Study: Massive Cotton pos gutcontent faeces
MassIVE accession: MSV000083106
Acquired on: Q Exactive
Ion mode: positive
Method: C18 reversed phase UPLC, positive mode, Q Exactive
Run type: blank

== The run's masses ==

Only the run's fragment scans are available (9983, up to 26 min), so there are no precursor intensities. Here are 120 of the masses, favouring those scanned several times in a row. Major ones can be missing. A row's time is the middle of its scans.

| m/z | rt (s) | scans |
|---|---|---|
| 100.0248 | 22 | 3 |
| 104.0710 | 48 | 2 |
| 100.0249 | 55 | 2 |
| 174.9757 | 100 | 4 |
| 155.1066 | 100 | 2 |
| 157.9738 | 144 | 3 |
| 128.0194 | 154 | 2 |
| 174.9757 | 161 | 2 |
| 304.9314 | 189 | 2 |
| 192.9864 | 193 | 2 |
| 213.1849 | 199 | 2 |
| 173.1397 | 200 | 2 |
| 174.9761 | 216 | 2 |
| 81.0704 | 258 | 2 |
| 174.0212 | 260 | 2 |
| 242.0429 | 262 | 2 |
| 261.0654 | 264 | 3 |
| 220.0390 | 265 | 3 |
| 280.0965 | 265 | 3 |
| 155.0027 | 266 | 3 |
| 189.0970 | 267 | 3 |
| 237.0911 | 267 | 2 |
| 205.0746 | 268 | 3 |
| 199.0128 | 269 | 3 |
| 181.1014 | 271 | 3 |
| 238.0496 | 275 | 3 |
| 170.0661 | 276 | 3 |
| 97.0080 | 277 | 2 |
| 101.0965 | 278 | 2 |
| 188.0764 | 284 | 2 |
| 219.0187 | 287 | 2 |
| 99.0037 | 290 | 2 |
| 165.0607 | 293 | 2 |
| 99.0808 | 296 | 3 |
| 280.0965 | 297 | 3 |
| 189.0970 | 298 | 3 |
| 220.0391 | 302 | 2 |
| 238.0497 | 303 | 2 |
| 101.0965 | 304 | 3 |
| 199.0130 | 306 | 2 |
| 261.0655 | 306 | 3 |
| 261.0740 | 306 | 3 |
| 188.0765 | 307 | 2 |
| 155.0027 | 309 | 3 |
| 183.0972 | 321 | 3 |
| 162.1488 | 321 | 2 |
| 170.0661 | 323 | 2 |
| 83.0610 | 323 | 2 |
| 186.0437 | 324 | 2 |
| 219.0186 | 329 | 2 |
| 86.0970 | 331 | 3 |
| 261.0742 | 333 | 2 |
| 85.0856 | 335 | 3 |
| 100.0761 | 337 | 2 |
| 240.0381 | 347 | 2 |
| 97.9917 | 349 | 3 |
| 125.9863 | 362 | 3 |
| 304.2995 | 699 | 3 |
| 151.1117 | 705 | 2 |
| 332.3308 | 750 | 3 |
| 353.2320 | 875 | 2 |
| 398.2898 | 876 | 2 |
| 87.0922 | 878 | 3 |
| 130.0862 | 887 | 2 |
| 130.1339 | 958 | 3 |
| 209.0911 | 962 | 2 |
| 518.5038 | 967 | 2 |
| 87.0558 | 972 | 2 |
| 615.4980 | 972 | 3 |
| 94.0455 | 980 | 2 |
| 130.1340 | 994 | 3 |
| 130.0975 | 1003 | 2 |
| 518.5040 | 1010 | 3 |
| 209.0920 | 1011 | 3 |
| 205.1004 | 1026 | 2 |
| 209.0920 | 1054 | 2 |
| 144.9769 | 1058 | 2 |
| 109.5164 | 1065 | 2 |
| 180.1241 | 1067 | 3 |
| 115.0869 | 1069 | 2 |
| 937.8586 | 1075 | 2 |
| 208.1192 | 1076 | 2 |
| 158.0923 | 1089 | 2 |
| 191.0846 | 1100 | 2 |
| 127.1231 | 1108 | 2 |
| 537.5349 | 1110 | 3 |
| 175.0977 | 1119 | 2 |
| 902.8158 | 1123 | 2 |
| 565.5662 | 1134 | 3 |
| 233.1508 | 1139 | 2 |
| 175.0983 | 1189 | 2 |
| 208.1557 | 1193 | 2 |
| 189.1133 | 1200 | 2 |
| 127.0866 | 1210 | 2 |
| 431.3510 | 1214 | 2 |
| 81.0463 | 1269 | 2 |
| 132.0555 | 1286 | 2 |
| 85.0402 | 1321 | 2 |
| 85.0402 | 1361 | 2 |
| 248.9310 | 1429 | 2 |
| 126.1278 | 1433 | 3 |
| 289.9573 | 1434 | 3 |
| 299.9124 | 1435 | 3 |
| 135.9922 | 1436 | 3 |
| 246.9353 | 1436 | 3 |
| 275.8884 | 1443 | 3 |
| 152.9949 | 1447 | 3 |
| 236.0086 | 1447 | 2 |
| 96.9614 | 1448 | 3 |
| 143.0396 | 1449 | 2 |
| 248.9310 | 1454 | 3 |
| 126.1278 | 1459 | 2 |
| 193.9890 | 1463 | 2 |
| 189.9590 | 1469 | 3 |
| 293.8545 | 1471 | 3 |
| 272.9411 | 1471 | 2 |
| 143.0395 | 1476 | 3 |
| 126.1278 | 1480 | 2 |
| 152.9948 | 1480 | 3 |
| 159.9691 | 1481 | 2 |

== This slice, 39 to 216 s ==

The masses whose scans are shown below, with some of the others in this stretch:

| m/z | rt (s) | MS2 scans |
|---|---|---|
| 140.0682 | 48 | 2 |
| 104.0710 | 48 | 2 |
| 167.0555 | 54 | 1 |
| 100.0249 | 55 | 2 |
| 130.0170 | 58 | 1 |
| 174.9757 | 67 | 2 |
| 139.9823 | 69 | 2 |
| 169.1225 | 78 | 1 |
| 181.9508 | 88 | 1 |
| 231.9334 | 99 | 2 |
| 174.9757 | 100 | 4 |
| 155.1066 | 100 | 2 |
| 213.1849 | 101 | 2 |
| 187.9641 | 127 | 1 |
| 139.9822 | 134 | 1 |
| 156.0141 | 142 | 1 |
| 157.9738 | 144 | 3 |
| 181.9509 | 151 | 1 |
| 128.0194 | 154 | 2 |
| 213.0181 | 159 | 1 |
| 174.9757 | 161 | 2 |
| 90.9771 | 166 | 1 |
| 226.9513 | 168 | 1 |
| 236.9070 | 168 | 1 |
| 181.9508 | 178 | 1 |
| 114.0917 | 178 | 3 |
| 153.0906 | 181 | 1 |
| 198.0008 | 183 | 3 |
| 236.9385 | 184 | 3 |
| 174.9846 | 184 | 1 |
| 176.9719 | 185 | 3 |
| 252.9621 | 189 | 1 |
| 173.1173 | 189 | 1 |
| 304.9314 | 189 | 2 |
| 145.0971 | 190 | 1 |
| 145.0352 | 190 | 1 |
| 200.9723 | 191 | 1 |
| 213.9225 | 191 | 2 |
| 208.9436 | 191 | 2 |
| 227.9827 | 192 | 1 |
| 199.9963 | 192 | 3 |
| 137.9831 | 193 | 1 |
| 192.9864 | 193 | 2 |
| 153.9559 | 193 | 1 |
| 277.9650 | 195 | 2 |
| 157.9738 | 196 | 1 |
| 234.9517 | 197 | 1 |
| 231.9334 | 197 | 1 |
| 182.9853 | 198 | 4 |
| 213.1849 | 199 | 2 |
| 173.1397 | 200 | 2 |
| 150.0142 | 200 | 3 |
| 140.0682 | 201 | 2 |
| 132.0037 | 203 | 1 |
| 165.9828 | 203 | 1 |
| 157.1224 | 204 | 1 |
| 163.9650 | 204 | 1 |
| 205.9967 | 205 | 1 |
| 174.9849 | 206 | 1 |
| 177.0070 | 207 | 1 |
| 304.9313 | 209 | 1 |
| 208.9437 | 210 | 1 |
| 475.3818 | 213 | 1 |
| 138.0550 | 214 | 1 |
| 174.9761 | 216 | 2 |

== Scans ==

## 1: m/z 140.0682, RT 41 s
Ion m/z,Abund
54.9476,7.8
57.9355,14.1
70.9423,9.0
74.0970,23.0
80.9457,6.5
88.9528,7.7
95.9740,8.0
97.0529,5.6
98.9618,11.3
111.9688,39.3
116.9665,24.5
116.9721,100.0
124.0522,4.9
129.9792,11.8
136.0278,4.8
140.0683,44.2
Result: Likely inorganic or metal-containing ion.

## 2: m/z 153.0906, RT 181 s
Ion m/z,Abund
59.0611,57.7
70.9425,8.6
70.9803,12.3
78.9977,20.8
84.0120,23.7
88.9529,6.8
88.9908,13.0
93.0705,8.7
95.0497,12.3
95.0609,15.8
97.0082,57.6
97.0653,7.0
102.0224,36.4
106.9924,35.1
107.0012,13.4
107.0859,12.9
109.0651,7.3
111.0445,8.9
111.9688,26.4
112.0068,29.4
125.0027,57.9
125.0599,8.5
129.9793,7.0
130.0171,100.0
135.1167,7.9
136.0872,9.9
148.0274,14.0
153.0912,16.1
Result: Ion formula probably C9H13O2+. Much of the strong signal is not assigned to this ion.

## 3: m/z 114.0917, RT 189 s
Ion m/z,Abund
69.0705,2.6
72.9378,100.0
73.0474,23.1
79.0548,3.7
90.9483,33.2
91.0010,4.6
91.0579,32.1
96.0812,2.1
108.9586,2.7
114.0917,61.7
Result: Ion formula probably C6H12NO+. The call may need more than this one scan. Much of the strong signal is not assigned to this ion.

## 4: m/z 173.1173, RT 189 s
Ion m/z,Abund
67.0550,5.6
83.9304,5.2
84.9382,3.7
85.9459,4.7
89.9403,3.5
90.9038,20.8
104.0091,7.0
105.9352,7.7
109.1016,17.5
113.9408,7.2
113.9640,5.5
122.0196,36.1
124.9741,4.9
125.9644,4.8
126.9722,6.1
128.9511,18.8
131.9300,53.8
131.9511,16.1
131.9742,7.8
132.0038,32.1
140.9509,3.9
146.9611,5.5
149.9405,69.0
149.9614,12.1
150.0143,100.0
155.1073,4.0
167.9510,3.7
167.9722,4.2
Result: Ion formula probably C9H17O3+. This ion alone may not settle the call. Much of the strong signal is not assigned to this ion.

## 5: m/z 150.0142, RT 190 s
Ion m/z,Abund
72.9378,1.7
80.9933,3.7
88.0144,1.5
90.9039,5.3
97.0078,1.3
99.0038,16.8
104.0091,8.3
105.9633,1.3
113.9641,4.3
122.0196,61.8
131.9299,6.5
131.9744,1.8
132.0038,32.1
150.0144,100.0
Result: Mass differences fit H2O to 132.0038, CO to 122.0196, CH2O2 to 104.0091. Formula: undetermined. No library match.

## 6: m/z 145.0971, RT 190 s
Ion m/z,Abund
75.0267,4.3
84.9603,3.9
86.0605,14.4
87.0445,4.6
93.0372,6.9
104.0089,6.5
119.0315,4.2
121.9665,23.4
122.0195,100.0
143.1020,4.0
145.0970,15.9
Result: Ion formula probably C6H13N2O2+. Much of the strong signal is not assigned to this ion.

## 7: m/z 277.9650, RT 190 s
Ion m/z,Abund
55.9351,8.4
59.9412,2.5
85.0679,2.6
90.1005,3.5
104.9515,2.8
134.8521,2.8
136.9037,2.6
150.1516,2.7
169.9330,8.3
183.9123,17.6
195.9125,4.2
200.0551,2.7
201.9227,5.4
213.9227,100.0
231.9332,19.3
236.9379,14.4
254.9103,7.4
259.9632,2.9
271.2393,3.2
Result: Likely inorganic or metal-containing ion.

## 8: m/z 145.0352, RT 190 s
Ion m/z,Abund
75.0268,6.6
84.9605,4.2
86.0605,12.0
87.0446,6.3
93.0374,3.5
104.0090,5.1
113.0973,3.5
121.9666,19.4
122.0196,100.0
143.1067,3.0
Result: Formula: undetermined. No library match.

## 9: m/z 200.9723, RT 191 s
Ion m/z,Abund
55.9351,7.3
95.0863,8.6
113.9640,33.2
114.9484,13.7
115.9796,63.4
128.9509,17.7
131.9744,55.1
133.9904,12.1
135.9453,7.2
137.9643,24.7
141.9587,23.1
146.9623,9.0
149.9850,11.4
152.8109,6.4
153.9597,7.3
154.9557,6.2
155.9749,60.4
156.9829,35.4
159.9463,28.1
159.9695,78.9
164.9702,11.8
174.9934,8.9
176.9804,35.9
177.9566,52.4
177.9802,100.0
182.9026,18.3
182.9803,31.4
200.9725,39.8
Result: Likely inorganic or metal-containing ion.

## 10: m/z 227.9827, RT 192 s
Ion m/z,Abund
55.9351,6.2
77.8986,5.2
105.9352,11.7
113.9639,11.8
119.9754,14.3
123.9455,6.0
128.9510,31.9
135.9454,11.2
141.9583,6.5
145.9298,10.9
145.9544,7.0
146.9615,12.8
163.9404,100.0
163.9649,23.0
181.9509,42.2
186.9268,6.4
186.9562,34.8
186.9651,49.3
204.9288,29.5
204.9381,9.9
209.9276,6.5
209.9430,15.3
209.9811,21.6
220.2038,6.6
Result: Likely inorganic or metal-containing ion.

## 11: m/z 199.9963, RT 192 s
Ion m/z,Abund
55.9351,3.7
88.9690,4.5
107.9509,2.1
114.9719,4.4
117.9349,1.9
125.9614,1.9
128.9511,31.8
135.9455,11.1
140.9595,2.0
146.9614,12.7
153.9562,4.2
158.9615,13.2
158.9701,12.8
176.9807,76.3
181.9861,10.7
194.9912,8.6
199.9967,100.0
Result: Likely inorganic or metal-containing ion.

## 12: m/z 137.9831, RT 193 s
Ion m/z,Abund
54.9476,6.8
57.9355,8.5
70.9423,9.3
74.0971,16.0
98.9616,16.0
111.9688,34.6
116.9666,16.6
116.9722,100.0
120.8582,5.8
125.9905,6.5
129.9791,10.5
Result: Likely inorganic or metal-containing ion.

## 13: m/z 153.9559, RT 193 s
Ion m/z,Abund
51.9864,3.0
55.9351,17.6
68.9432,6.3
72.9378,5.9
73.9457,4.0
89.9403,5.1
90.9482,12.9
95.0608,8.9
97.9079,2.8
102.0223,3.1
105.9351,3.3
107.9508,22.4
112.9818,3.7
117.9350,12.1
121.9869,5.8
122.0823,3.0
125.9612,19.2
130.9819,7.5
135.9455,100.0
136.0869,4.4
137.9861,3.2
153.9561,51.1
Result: Likely inorganic or metal-containing ion.

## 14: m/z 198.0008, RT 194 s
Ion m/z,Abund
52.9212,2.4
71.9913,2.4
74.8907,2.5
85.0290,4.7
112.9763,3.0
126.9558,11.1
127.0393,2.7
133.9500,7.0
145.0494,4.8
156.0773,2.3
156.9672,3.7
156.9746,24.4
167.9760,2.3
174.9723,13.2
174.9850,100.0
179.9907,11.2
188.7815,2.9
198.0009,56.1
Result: Likely inorganic or metal-containing ion.

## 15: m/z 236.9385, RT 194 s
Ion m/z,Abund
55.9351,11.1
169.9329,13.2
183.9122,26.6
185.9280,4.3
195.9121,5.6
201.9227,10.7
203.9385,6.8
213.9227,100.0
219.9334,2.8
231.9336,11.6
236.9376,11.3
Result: Likely inorganic or metal-containing ion.

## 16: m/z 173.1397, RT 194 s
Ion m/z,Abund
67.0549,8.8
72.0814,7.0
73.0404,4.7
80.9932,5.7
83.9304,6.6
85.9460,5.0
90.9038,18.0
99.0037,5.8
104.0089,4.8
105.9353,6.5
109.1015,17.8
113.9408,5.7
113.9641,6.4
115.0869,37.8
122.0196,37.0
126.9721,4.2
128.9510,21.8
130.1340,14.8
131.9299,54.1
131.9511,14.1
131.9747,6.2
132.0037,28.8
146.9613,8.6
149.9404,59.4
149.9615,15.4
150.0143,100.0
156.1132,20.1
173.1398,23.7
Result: Composition C7H17N4O+; not identified further. This scan alone may not settle the call. Much of the strong signal is not assigned to this ion.

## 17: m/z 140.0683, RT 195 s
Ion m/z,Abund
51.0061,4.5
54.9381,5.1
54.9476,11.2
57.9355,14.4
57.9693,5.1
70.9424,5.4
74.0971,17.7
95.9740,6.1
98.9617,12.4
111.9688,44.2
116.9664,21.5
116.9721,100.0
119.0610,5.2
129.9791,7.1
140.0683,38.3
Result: Likely inorganic or metal-containing ion.

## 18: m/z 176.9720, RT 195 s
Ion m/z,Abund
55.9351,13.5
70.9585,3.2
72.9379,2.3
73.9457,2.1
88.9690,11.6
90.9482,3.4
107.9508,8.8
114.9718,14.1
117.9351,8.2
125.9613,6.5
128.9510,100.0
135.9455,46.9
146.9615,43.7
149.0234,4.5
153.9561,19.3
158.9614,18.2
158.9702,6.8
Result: Likely inorganic or metal-containing ion.

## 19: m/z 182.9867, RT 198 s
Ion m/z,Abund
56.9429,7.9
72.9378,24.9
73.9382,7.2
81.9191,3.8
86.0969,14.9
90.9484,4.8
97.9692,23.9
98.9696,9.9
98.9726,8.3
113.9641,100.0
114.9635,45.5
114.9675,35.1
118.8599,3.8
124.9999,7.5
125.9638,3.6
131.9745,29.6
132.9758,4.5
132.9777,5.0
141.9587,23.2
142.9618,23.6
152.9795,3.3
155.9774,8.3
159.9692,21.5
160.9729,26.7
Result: Likely inorganic or metal-containing ion.

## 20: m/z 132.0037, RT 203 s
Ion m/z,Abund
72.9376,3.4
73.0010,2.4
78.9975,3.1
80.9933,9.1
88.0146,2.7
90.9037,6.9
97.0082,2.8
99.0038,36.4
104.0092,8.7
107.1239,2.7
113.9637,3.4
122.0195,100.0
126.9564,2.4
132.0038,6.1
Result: Reads as magnesium adduct ion (MgC4H5O2Na+).

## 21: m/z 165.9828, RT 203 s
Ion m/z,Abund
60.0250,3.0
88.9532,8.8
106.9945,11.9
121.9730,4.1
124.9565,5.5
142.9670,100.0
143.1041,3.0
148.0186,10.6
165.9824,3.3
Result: Likely inorganic or metal-containing ion.

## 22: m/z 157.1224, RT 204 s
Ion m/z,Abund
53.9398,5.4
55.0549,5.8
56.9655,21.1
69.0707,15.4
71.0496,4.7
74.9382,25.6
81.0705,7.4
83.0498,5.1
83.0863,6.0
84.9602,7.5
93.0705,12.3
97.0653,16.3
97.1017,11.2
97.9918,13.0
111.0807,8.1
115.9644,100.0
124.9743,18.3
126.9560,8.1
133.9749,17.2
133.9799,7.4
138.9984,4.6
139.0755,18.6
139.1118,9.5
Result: Composition C9H17O2+; not identified further. Much of the strong signal is not assigned to this ion.

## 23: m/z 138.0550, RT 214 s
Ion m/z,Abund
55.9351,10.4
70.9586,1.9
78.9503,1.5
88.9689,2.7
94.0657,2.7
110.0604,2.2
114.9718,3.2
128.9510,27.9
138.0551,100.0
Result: Ion formula probably C7H8NO2+. The call may need more than this one scan.

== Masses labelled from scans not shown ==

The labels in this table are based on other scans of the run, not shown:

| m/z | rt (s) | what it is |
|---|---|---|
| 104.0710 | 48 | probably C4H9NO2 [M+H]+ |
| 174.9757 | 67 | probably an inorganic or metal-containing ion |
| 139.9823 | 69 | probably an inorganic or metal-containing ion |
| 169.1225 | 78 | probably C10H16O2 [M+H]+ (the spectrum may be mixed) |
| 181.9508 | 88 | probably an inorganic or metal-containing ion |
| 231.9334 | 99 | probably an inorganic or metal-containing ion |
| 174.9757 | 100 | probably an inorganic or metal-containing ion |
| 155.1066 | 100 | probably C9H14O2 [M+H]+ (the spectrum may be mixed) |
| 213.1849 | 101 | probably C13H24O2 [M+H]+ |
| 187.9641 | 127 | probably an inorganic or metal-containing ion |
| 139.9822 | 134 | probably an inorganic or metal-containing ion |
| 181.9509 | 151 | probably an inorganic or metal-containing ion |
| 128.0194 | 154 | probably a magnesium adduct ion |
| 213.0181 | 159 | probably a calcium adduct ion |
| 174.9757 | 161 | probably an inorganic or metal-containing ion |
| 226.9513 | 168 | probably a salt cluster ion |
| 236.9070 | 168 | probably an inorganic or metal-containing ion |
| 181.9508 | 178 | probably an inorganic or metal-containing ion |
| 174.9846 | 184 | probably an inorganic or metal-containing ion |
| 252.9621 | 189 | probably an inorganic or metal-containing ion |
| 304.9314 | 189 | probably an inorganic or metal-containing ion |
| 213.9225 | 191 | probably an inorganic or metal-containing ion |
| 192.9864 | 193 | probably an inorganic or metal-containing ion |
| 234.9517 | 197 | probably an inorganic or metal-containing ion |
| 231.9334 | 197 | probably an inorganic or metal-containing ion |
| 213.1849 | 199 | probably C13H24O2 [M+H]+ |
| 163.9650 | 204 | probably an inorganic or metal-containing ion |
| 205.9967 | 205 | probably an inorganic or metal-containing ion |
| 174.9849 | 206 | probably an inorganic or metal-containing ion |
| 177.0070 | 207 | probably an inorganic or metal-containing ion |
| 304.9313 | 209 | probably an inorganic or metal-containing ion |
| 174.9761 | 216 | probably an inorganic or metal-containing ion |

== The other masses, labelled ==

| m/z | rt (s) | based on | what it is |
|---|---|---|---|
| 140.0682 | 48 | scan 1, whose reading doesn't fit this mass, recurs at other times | unknown (perhaps background, or a peak's tail) |
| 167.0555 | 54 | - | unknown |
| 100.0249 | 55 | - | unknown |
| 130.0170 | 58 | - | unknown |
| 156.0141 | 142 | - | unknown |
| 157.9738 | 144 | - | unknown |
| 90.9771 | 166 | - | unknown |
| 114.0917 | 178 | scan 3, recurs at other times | tentatively C6H12NO+ (the spectrum may be mixed) (perhaps background, or a peak's tail) |
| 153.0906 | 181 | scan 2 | tentatively C9H13O2+ (the spectrum may be mixed) |
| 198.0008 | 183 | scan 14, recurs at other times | probably an inorganic or metal-containing ion (perhaps background, or a peak's tail) |
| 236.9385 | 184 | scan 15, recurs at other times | probably an inorganic or metal-containing ion (perhaps background, or a peak's tail) |
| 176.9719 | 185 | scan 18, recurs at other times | probably an inorganic or metal-containing ion (perhaps background, or a peak's tail) |
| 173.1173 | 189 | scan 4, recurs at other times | tentatively C9H17O3+ (the spectrum may be mixed) (perhaps background, or a peak's tail) |
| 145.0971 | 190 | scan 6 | tentatively C6H13N2O2+ (the spectrum may be mixed) |
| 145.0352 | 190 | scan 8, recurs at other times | unknown (perhaps background, or a peak's tail) |
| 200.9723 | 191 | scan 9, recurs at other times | probably an inorganic or metal-containing ion (perhaps background, or a peak's tail) |
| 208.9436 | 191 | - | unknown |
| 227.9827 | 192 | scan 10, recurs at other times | probably an inorganic or metal-containing ion (perhaps background, or a peak's tail) |
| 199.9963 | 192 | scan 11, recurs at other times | probably an inorganic or metal-containing ion (perhaps background, or a peak's tail) |
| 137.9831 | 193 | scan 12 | probably an inorganic or metal-containing ion |
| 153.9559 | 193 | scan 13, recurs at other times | probably an inorganic or metal-containing ion (perhaps background, or a peak's tail) |
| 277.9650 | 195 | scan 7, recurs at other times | probably an inorganic or metal-containing ion (perhaps background, or a peak's tail) |
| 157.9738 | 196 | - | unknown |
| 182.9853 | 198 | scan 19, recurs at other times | probably an inorganic or metal-containing ion (perhaps background, or a peak's tail) |
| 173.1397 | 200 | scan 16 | probably C7H17N4O+ (the spectrum may be mixed) |
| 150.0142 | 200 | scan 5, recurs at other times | unknown (perhaps background, or a peak's tail) |
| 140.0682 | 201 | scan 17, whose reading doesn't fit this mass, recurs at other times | unknown (perhaps background, or a peak's tail) |
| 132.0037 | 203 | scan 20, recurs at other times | probably a magnesium adduct ion (perhaps background, or a peak's tail) |
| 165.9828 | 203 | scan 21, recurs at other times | probably an inorganic or metal-containing ion (perhaps background, or a peak's tail) |
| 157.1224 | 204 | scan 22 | probably C9H17O2+ (the spectrum may be mixed) |
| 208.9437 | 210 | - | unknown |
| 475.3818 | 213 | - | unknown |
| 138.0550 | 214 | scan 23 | tentatively C7H8NO2+ |